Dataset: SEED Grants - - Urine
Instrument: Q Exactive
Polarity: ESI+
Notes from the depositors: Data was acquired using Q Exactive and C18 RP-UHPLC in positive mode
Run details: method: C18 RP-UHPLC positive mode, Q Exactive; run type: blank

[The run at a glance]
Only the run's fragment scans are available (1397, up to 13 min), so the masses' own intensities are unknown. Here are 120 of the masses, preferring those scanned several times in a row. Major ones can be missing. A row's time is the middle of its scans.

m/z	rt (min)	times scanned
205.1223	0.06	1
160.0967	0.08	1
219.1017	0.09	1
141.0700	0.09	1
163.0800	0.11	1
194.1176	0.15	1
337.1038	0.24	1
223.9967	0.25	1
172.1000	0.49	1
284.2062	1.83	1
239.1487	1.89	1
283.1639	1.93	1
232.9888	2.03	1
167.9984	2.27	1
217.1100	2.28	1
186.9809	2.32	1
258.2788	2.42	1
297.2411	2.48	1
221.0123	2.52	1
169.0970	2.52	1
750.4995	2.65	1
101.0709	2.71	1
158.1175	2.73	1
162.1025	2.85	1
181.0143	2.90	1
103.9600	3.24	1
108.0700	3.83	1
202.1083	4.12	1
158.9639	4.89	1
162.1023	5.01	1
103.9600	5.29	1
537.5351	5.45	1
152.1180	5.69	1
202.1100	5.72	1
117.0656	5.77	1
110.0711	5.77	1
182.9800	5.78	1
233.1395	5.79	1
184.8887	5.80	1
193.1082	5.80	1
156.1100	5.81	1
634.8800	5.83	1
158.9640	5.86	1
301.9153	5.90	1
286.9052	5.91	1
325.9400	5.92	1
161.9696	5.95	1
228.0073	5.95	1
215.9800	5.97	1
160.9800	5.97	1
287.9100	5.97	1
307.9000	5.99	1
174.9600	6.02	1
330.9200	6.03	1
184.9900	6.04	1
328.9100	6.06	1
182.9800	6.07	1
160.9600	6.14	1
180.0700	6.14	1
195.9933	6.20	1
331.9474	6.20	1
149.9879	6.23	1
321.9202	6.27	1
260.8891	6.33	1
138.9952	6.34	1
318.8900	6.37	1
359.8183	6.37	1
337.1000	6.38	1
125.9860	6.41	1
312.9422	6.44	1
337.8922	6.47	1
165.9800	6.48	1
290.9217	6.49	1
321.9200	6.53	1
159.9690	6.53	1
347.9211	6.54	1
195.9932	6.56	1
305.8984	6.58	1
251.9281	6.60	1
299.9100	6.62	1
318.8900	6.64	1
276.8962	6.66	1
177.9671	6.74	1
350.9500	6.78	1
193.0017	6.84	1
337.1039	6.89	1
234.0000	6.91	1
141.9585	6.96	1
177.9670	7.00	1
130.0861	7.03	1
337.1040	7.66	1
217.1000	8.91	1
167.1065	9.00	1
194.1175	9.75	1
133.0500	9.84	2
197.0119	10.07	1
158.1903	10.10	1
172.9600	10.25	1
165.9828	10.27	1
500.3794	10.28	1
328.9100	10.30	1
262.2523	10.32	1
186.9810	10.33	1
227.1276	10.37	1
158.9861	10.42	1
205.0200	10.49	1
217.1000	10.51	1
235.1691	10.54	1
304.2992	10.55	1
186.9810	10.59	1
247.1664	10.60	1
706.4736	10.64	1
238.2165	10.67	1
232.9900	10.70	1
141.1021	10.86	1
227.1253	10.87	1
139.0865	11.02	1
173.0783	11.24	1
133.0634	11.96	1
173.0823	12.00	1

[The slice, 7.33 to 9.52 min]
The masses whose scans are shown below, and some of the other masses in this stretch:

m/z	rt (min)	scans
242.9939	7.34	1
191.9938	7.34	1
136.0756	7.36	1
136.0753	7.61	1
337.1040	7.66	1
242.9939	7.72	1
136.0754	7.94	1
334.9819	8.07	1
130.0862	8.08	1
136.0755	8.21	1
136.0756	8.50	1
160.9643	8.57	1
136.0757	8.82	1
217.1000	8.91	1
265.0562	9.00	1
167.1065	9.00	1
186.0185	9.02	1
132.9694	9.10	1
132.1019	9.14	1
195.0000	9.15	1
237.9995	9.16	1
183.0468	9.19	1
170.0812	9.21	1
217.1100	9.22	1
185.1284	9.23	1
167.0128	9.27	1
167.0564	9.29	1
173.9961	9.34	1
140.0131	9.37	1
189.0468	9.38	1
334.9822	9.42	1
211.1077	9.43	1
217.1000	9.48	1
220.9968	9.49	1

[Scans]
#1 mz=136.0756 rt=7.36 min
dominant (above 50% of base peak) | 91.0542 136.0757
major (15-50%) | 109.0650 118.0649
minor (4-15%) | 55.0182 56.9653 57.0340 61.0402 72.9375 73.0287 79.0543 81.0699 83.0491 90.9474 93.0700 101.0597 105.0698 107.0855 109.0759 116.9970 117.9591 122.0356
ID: Composition C8H10NO+; not identified further. Confidence 1.00.
Peak formulas, by exact mass:
  55.0182 C3H3O+ (loss of C5H7N)
  57.0340 C3H5O+ (loss of C5H5N)
  79.0543 C6H7+ (loss of C2H3NO)
  81.0699 C6H9+ (loss of C2HNO)
  83.0491 C5H7O+ (loss of C3H3N)
  91.0542 C7H7+ (loss of CH3NO)
  93.0700 C7H9+ (loss of HNCO)
  109.0650 C7H9O+ (loss of HCN)
  118.0649 C8H8N+ (loss of H2O)
  136.0757 C8H10NO+ (precursor)

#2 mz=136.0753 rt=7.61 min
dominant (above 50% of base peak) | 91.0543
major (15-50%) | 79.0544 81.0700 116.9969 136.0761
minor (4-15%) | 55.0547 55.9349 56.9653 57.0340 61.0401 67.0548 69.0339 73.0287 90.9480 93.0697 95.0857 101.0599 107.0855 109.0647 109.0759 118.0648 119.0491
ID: Composition C8H10NO+; not identified further. Confidence 1.00.
Peak formulas, by exact mass:
  55.0547 C4H7+ (loss of C4H3NO)
  57.0340 C3H5O+ (loss of C5H5N)
  67.0548 C5H7+ (loss of C3H3NO)
  69.0339 C4H5O+ (loss of C4H5N)
  79.0544 C6H7+ (loss of C2H3NO)
  81.0700 C6H9+ (loss of C2HNO)
  91.0543 C7H7+ (loss of CH3NO)
  93.0697 C7H9+ (loss of HNCO)
  109.0647 C7H9O+ (loss of HCN)
  118.0648 C8H8N+ (loss of H2O)
  119.0491 C8H7O+ (loss of NH3)
  136.0761 C8H10NO+ (precursor)

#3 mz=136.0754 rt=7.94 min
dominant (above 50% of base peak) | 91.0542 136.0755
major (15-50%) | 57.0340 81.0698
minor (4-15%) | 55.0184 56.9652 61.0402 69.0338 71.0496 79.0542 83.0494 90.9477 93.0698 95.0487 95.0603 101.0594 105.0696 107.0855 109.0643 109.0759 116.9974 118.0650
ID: Composition C8H10NO+; not identified further. Confidence 1.00.
Peak formulas, by exact mass:
  55.0184 C3H3O+ (loss of C5H7N)
  57.0340 C3H5O+ (loss of C5H5N)
  69.0338 C4H5O+ (loss of C4H5N)
  71.0496 C4H7O+ (loss of C4H3N)
  79.0542 C6H7+ (loss of C2H3NO)
  81.0698 C6H9+ (loss of C2HNO)
  83.0494 C5H7O+ (loss of C3H3N)
  91.0542 C7H7+ (loss of CH3NO)
  93.0698 C7H9+ (loss of HNCO)
  95.0487 C6H7O+ (loss of C2H3N)
  109.0643 C7H9O+ (loss of HCN)
  118.0650 C8H8N+ (loss of H2O)
  136.0755 C8H10NO+ (precursor)

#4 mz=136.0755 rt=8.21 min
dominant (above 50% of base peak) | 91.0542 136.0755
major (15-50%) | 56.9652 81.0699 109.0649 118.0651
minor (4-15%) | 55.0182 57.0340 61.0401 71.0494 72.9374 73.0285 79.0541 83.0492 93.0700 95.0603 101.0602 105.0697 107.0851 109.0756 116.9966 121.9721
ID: Composition C8H10NO+; not identified further. Confidence 1.00.
Peak formulas, by exact mass:
  55.0182 C3H3O+ (loss of C5H7N)
  57.0340 C3H5O+ (loss of C5H5N)
  71.0494 C4H7O+ (loss of C4H3N)
  79.0541 C6H7+ (loss of C2H3NO)
  81.0699 C6H9+ (loss of C2HNO)
  83.0492 C5H7O+ (loss of C3H3N)
  91.0542 C7H7+ (loss of CH3NO)
  93.0700 C7H9+ (loss of HNCO)
  109.0649 C7H9O+ (loss of HCN)
  118.0651 C8H8N+ (loss of H2O)
  136.0755 C8H10NO+ (precursor)

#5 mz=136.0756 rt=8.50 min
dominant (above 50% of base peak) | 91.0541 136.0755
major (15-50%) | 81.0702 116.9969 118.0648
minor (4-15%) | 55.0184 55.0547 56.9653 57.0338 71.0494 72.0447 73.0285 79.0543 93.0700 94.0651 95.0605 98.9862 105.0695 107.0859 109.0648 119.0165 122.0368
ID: Composition C8H10NO+; not identified further. Confidence 1.00.
Peak formulas, by exact mass:
  55.0184 C3H3O+ (loss of C5H7N)
  55.0547 C4H7+ (loss of C4H3NO)
  57.0338 C3H5O+ (loss of C5H5N)
  71.0494 C4H7O+ (loss of C4H3N)
  72.0447 C3H6NO+ (loss of C5H4)
  79.0543 C6H7+ (loss of C2H3NO)
  81.0702 C6H9+ (loss of C2HNO)
  91.0541 C7H7+ (loss of CH3NO)
  93.0700 C7H9+ (loss of HNCO)
  94.0651 C6H8N+ (loss of C2H2O)
  109.0648 C7H9O+ (loss of HCN)
  118.0648 C8H8N+ (loss of H2O)
  136.0755 C8H10NO+ (precursor)

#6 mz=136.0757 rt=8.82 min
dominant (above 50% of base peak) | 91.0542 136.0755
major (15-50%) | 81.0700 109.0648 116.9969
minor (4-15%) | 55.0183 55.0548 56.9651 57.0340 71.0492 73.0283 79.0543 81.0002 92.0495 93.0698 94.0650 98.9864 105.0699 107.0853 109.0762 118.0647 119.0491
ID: Composition C8H10NO+; not identified further. Confidence 0.99.
Peak formulas, by exact mass:
  55.0183 C3H3O+ (loss of C5H7N)
  55.0548 C4H7+ (loss of C4H3NO)
  57.0340 C3H5O+ (loss of C5H5N)
  71.0492 C4H7O+ (loss of C4H3N)
  79.0543 C6H7+ (loss of C2H3NO)
  81.0700 C6H9+ (loss of C2HNO)
  91.0542 C7H7+ (loss of CH3NO)
  92.0495 C6H6N+ (loss of C2H4O)
  93.0698 C7H9+ (loss of HNCO)
  94.0650 C6H8N+ (loss of C2H2O)
  109.0648 C7H9O+ (loss of HCN)
  118.0647 C8H8N+ (loss of H2O)
  119.0491 C8H7O+ (loss of NH3)
  136.0755 C8H10NO+ (precursor)

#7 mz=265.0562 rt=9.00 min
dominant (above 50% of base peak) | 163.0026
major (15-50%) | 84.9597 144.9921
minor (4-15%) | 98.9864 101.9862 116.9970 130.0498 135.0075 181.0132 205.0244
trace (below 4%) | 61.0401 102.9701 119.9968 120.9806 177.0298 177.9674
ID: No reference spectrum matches. Tentative formulas, best first: C6H15N2NaO6P+ 0.09.

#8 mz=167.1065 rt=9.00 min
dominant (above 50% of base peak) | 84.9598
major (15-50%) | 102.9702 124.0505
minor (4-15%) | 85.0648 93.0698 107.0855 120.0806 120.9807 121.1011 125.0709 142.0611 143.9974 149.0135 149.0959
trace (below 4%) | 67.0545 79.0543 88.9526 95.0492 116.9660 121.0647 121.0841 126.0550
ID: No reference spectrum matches. No formula scored well. Neutral losses: C2H4O2 to 107.0855. By mass alone: 149.0959 C10H13O+, 124.0505 C5H6N3O+, 121.1011 C9H13+, 120.0806 C8H10N+, 107.0855 C8H11+, 93.0698 C7H9+, 85.0648 C5H9O+.

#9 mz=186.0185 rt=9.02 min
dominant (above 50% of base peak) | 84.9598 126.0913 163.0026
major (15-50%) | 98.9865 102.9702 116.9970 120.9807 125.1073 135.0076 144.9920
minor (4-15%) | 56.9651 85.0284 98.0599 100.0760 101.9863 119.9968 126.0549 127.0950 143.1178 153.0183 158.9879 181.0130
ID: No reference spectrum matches. No formula scored well.

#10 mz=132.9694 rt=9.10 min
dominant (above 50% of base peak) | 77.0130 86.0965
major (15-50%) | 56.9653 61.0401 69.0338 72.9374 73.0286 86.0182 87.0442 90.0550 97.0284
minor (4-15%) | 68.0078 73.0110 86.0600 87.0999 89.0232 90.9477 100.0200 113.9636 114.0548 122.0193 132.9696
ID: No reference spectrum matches. No formula scored well.

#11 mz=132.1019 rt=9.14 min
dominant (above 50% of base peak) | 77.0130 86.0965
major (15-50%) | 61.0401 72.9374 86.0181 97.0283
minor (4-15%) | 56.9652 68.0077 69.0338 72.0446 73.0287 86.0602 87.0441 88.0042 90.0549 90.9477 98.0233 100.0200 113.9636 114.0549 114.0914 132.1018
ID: Likely formula C6H13NO2 ([M+H]+, ion C6H14NO2+). Some main peaks are unassigned, so the spectrum may be mixed.

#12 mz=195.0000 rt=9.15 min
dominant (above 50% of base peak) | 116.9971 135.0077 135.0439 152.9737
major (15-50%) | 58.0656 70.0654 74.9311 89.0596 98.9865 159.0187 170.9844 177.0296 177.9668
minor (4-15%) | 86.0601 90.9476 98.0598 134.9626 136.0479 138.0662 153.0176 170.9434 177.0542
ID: Reads as calcium adduct ion (CaC4H11O4S+). Confidence 0.53.

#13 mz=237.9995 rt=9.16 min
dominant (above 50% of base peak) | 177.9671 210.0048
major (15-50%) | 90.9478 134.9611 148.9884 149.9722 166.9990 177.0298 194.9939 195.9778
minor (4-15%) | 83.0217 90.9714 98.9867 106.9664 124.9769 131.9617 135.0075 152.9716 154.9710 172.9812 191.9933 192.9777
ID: Likely inorganic or metal-containing ion. Confidence 0.80.

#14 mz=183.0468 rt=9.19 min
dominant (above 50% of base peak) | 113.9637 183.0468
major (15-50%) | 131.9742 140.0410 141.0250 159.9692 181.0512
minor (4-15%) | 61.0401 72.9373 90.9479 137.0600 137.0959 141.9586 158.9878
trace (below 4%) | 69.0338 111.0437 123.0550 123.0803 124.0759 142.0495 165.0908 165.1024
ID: Reads as iron adduct ion (FeC8H15O+). Confidence 0.73.

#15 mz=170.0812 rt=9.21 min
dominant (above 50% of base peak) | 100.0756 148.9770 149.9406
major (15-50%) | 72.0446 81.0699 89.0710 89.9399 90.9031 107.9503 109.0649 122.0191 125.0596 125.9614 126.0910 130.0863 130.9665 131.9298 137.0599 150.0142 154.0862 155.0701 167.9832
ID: Composition C8H12NO3+; not identified further. A better scan would help confirm this. Some main peaks are unassigned, so the spectrum may be mixed.

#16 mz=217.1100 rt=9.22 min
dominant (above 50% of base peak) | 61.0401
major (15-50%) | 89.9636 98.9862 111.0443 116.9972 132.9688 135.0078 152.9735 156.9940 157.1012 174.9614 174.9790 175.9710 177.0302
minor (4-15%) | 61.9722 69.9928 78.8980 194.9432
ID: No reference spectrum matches. No formula scored well. By mass alone: 157.1012 C12H13+.

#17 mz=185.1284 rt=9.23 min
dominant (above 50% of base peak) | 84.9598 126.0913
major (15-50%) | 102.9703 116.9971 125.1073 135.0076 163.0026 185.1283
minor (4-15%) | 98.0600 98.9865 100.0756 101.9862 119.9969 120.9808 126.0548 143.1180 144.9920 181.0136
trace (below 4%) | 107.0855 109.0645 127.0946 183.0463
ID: Likely formula C9H16N2O2 ([M+H]+, ion C9H17N2O2+). Some main peaks are unassigned, so the spectrum may be mixed.

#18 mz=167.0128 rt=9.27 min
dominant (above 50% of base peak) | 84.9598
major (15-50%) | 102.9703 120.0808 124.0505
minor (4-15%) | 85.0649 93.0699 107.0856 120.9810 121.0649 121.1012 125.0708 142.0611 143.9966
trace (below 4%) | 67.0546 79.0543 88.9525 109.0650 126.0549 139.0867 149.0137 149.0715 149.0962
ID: Likely inorganic or metal-containing ion. A better scan would help confirm this. Confidence 0.78.

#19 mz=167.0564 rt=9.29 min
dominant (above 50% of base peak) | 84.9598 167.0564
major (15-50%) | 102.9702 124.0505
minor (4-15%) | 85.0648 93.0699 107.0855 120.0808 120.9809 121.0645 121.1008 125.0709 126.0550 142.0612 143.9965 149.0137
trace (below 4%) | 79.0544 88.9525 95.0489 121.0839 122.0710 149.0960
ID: Likely formula C6H6N4O2 ([M+H]+, ion C6H7N4O2+). Some main peaks are unassigned, so the spectrum may be mixed.

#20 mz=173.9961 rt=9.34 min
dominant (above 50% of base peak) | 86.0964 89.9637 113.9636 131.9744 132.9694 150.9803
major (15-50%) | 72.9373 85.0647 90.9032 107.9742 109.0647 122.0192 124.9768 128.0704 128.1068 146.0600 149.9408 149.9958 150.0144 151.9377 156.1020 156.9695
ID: Reads as iron adduct ion (FeC3H8N3O2+). Confidence 0.97.

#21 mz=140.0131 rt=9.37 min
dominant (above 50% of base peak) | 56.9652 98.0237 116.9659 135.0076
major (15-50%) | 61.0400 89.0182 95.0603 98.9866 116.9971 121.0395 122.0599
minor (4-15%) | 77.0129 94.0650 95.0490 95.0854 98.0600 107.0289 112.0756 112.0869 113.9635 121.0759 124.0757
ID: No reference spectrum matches. No formula scored well.

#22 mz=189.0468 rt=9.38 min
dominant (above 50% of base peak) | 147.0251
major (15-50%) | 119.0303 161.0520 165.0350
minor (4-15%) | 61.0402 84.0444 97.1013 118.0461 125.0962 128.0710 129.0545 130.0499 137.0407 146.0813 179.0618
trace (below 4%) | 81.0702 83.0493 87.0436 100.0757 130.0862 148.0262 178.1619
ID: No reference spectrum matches. No formula scored well. Neutral losses: CO to 161.0520. By mass alone: 130.0499 C5H8NO3+, 128.0710 C6H10NO2+.

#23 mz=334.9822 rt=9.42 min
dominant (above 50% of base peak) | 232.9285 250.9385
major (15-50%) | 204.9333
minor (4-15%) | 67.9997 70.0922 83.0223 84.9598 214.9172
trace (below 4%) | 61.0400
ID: Likely inorganic or metal-containing ion. Confidence 0.80.

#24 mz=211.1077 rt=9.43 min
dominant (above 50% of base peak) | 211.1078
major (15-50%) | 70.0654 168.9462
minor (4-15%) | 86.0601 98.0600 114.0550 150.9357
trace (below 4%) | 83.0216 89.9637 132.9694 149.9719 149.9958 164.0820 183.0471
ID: Likely formula C10H14N2O3 ([M+H]+, ion C10H15N2O3+). Confidence 0.88. Likely class: Carboxylic acids and derivatives.
Chance of each structure for C10H14N2O3 [M+H]+:
  0.48 Cyclic-Pro-hyp, O=C1C2CC(O)CN2C(=O)C2CCCN12
  0.52 none of these
Peak formulas, by exact mass:
  70.0654 C4H8N+
  86.0601 C4H8NO+
  98.0600 C5H8NO+
  114.0550 C5H8NO2+ (loss of C5H7NO)
  211.1078 C10H15N2O3+ (precursor)

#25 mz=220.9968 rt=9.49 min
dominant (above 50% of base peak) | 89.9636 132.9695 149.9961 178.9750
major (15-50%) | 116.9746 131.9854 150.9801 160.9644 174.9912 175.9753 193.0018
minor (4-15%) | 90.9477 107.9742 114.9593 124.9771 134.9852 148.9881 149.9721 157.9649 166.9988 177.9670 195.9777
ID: Likely inorganic or metal-containing ion. Confidence 0.80.

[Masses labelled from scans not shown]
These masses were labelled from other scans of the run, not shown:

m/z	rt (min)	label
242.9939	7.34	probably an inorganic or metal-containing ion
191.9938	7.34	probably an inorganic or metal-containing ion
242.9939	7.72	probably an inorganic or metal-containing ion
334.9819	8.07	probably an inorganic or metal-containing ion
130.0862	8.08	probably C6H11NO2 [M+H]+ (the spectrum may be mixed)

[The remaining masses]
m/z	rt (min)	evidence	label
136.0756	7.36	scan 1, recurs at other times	C8H10NO+ (perhaps background, or a peak's tail)
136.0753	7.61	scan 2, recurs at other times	C8H10NO+ (perhaps background, or a peak's tail)
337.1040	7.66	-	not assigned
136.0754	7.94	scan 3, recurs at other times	C8H10NO+ (perhaps background, or a peak's tail)
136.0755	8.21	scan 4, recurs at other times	C8H10NO+ (perhaps background, or a peak's tail)
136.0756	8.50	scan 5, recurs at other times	C8H10NO+ (perhaps background, or a peak's tail)
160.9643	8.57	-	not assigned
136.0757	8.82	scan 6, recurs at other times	C8H10NO+ (perhaps background, or a peak's tail)
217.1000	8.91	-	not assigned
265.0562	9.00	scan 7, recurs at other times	not assigned (perhaps background, or a peak's tail)
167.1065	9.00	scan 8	not assigned
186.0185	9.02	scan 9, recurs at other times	not assigned (perhaps background, or a peak's tail)
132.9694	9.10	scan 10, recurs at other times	not assigned (perhaps background, or a peak's tail)
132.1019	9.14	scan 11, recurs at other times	probably C6H13NO2 [M+H]+ (the spectrum may be mixed) (perhaps background, or a peak's tail)
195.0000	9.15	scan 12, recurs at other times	probably a calcium adduct ion (perhaps background, or a peak's tail)
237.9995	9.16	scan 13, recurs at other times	probably an inorganic or metal-containing ion (perhaps background, or a peak's tail)
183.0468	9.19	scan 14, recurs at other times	probably an iron adduct ion (perhaps background, or a peak's tail)
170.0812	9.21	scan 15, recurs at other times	probably C8H12NO3+ (the spectrum may be mixed) (perhaps background, or a peak's tail)
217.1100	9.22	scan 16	not assigned
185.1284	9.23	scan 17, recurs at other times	probably C9H16N2O2 [M+H]+ (the spectrum may be mixed) (perhaps background, or a peak's tail)
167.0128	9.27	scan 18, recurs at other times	probably an inorganic or metal-containing ion (perhaps background, or a peak's tail)
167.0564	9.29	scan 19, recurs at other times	probably C6H6N4O2 [M+H]+ (the spectrum may be mixed) (perhaps background, or a peak's tail)
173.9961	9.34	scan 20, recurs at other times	probably an iron adduct ion (perhaps background, or a peak's tail)
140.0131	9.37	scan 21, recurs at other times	not assigned (perhaps background, or a peak's tail)
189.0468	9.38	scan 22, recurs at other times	not assigned (perhaps background, or a peak's tail)
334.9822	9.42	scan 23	probably an inorganic or metal-containing ion
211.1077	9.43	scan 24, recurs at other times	probably C10H14N2O3 [M+H]+ (perhaps background, or a peak's tail)
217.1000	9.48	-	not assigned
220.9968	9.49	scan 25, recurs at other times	probably an inorganic or metal-containing ion (perhaps background, or a peak's tail)